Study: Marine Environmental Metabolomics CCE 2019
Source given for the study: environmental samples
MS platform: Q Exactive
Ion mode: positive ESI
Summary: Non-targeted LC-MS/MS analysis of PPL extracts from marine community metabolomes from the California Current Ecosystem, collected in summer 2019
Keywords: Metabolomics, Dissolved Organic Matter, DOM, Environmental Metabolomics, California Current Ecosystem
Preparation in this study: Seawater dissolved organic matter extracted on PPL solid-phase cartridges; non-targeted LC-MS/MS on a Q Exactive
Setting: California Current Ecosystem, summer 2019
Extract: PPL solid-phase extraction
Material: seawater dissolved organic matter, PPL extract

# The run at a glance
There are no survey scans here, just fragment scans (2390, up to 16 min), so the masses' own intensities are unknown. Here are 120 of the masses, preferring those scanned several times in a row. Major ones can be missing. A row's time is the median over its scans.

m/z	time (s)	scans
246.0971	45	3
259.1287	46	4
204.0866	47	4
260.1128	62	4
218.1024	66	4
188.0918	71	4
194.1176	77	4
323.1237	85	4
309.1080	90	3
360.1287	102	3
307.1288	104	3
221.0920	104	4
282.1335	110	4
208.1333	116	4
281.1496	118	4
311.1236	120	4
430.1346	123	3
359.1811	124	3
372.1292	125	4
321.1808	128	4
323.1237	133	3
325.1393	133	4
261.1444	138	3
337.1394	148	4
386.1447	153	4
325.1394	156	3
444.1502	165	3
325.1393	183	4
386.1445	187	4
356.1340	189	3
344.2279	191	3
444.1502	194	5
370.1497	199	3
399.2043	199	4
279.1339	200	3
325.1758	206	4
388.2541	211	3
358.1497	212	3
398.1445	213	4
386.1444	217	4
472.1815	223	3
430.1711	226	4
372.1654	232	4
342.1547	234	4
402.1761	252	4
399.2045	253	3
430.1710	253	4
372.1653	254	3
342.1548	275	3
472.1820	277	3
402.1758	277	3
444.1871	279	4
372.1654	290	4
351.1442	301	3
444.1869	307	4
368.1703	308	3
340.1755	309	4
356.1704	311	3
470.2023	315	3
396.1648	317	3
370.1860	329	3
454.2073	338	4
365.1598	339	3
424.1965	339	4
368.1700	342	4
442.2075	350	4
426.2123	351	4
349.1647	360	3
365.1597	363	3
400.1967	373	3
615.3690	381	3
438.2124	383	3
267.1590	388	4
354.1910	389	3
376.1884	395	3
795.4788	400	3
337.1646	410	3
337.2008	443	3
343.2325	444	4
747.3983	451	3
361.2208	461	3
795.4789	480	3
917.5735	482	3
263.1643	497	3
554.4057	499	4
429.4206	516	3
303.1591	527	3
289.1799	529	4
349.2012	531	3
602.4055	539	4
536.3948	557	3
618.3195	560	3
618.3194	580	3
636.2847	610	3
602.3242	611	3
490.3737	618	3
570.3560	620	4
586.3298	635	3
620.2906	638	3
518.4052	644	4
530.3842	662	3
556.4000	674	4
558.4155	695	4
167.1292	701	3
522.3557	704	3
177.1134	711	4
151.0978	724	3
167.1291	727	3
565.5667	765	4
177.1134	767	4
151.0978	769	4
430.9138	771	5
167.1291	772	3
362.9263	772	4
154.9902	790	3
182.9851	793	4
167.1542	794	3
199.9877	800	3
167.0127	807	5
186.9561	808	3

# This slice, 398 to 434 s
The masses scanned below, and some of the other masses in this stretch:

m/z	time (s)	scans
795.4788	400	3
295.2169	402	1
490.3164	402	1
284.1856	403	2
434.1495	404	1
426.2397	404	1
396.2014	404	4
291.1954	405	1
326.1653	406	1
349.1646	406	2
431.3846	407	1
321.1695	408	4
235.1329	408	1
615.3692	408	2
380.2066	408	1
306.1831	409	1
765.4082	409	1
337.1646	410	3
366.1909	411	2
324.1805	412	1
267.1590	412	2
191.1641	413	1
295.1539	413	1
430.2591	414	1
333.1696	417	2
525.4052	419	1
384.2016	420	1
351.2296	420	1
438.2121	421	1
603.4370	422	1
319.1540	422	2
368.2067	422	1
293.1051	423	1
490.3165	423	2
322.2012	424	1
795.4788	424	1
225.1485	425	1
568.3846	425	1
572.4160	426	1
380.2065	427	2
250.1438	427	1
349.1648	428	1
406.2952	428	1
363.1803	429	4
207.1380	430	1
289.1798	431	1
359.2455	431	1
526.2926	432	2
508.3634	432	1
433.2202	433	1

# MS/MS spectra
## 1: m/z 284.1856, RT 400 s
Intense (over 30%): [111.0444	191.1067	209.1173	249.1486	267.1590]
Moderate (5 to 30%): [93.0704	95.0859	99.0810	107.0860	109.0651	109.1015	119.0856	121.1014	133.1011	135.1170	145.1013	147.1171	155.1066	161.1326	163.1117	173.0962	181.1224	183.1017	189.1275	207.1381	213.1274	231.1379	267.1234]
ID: Ion C15H26NO4+, likely [M+NH4]+ of C15H22O4; structure open.

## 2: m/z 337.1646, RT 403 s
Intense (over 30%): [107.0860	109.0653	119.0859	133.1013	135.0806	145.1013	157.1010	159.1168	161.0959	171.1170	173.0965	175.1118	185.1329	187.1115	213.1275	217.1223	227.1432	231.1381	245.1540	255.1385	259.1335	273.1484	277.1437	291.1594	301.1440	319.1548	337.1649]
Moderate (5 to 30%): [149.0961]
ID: Ion C18H25O6+, likely [M+H]+ of C18H24O6; structure open.

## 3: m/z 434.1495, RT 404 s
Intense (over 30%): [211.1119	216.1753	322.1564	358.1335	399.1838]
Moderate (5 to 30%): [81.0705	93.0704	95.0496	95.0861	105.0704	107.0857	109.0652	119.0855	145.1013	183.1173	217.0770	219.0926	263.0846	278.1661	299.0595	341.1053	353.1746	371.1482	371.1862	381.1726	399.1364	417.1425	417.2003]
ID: Reads as calcium adduct ion (CaC17H31N2O6Cl+).

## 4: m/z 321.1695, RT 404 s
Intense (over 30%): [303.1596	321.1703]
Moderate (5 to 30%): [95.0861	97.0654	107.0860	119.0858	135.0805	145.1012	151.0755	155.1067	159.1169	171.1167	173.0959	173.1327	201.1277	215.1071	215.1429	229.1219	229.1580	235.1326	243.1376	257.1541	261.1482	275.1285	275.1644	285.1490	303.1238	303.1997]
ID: Ion C18H25O5+, likely [M+H]+ of C18H24O5; structure open.

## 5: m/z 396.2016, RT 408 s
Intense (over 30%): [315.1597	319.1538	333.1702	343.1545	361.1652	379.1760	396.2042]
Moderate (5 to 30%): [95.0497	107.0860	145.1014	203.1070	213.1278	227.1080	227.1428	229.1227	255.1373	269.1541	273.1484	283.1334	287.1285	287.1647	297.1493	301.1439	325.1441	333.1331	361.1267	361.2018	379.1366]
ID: Ion C20H30NO7+, likely [M+NH4]+ of C20H26O7; structure open.

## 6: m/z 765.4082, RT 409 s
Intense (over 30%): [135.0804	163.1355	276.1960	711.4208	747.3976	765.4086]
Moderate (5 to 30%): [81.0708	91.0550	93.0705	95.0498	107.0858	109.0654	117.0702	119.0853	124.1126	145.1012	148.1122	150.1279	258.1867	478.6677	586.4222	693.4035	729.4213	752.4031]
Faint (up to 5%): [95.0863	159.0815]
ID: Low-mass fragments fit 150.1279 C10H16N+, 148.1122 C10H14N+, 124.1126 C8H14N+, 107.0858 C8H11+, 91.0550 C7H7+.

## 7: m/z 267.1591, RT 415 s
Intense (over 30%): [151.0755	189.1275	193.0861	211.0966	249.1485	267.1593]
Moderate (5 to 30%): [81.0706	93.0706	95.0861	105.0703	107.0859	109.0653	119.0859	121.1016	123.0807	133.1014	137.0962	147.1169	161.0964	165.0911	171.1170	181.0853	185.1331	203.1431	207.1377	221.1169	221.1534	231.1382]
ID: Ion C15H23O4+, likely [M+H]+ of C15H22O4; structure open.

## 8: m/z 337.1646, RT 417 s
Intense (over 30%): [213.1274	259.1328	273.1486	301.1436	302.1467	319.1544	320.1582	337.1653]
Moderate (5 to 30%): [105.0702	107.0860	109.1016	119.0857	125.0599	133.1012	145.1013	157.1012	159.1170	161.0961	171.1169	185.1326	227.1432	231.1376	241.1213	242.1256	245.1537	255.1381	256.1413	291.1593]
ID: Ion C18H25O6+, likely [M+H]+ of C18H24O6; structure open.

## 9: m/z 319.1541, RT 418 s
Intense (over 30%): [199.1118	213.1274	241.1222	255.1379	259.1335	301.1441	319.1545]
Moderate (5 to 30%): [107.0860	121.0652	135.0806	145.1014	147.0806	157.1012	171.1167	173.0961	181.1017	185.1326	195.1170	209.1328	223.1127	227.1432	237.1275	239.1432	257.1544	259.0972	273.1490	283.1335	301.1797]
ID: The ion is C18H23O5+.

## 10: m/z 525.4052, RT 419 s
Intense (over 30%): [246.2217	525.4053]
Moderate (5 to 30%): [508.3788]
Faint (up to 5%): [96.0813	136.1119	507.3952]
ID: The ion is C33H53N2O3+.

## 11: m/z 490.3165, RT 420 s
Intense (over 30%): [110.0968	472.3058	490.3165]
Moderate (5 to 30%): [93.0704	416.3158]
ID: The ion is C28H44NO6+.
Chance of each structure for C28H43NO6 [M+H]+: 0.14 Borrelidin, CC1CC(C)CC(C)C(O)C(C#N)=CC=CCC(C2CCCC2C(=O)O)OC(=O)CC(O)C(C)C1; 0.86 other

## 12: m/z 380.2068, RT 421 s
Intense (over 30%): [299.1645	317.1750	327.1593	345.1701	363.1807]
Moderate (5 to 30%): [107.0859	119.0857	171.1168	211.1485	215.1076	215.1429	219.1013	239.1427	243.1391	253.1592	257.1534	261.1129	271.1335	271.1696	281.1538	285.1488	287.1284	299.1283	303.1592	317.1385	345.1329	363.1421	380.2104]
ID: Ion C20H30NO6+, likely [M+NH4]+ of C20H26O6; structure open.

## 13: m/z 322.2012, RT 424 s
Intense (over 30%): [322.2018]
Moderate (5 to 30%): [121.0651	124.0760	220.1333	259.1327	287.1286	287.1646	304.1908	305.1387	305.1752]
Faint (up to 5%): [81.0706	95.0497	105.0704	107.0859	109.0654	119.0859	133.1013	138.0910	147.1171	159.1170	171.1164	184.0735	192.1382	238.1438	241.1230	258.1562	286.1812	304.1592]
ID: The ion is C18H28NO4+.

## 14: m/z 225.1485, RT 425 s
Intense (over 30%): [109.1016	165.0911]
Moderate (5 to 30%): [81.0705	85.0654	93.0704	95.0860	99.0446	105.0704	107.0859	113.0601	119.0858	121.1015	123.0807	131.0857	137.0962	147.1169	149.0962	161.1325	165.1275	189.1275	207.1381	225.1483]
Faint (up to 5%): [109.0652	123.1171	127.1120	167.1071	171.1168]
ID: Ion C13H21O3+, likely [M+H]+ of C13H20O3; structure open.

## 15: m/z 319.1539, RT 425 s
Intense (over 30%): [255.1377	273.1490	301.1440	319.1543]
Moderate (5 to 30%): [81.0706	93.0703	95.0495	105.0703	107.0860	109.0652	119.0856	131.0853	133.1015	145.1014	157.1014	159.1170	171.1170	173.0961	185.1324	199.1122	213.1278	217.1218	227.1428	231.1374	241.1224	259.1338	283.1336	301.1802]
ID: The ion is C18H23O5+.

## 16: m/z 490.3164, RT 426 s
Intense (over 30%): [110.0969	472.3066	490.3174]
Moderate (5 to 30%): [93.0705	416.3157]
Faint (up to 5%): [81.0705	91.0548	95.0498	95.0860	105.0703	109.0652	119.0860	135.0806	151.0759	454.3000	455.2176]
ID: The ion is C28H44NO6+.

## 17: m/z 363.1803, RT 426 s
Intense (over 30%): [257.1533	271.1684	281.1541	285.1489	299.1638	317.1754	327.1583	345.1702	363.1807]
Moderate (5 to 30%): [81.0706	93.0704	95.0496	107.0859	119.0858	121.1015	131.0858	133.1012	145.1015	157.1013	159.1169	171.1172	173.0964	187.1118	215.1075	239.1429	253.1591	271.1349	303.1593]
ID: Ion C20H27O6+, likely [M+H]+ of C20H26O6; structure open.

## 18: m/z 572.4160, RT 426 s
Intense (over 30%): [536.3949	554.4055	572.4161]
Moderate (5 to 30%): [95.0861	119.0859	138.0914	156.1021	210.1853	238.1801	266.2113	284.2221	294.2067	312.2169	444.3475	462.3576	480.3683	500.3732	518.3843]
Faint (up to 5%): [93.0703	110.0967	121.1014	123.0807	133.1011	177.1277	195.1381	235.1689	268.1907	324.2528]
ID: Ion C31H58NO8+, likely [M+H]+ of C31H57NO8; structure open.

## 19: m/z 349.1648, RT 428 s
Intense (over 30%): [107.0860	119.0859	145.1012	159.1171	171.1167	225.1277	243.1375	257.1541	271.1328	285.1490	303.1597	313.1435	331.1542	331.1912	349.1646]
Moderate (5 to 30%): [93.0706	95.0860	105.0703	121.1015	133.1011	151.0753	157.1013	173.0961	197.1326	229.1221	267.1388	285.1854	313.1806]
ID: Ion C19H25O6+, likely [M+H]+ of C19H24O6; structure open.

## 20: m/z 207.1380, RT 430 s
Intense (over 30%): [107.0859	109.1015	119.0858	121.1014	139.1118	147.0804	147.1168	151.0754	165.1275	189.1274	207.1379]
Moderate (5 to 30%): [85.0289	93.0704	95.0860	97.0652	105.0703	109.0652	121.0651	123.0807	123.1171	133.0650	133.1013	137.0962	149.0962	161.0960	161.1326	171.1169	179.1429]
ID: The ion is C13H19O2+.

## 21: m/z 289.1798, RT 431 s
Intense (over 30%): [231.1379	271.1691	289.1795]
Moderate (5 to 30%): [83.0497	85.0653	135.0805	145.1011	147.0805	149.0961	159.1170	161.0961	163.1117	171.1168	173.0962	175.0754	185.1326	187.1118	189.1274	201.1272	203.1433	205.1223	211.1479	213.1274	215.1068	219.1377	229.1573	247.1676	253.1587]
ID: The ion is C18H25O3+.

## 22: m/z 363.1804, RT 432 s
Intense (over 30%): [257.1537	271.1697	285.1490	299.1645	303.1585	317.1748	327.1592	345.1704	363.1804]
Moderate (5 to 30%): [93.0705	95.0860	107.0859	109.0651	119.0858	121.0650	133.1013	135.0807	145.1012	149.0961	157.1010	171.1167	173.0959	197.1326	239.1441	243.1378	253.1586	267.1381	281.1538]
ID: Ion C20H27O6+, likely [M+H]+ of C20H26O6; structure open.

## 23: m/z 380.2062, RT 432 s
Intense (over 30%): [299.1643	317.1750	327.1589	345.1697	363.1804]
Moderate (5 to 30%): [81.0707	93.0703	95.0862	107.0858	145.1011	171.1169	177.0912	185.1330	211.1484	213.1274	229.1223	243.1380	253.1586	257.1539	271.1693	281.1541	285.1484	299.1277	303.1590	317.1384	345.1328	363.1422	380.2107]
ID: Ion C20H30NO6+, likely [M+NH4]+ of C20H26O6; structure open.

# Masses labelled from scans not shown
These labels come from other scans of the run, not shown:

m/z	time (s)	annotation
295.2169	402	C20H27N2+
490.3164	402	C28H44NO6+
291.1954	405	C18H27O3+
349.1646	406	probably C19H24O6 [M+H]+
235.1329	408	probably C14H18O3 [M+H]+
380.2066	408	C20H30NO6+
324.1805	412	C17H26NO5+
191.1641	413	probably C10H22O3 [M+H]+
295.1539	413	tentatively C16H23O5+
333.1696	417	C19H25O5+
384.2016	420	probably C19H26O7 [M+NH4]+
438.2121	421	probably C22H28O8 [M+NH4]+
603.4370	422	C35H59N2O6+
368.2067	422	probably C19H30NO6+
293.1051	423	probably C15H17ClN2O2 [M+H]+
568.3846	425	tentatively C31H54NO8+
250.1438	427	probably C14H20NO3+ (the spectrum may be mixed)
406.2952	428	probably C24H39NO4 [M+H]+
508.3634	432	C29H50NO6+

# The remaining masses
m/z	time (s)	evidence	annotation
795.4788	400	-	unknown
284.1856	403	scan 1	probably C15H22O4 [M+NH4]+
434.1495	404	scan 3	probably a calcium adduct ion
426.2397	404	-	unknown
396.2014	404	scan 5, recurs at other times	probably C20H26O7 [M+NH4]+ (perhaps background, or a peak's tail)
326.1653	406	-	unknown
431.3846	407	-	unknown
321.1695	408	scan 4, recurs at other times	probably C18H24O5 [M+H]+ (perhaps background, or a peak's tail)
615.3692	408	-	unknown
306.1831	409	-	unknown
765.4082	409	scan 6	unknown
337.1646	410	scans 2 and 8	probably C18H24O6 [M+H]+
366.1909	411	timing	probably [M+NH4]+ of the molecule that gives 349.1646 (C19H24O6)
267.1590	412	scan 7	probably C15H22O4 [M+H]+
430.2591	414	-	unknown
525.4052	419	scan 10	C33H53N2O3+
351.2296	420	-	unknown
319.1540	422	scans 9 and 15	C18H23O5+
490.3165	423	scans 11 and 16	C28H44NO6+
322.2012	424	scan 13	C18H28NO4+
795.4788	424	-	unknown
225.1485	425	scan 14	probably C13H20O3 [M+H]+
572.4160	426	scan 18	probably C31H57NO8 [M+H]+
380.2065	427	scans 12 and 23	probably C20H26O6 [M+NH4]+
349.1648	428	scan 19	probably C19H24O6 [M+H]+
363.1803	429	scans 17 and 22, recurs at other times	probably C20H26O6 [M+H]+ (perhaps background, or a peak's tail)
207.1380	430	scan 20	C13H19O2+
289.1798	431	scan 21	C18H25O3+
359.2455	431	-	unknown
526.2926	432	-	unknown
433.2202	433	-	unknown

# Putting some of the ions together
- At 406 s, 2 masses probably come from one molecule, C19H24O6: 349.1646 [M+H]+ and 366.1909 [M+NH4]+.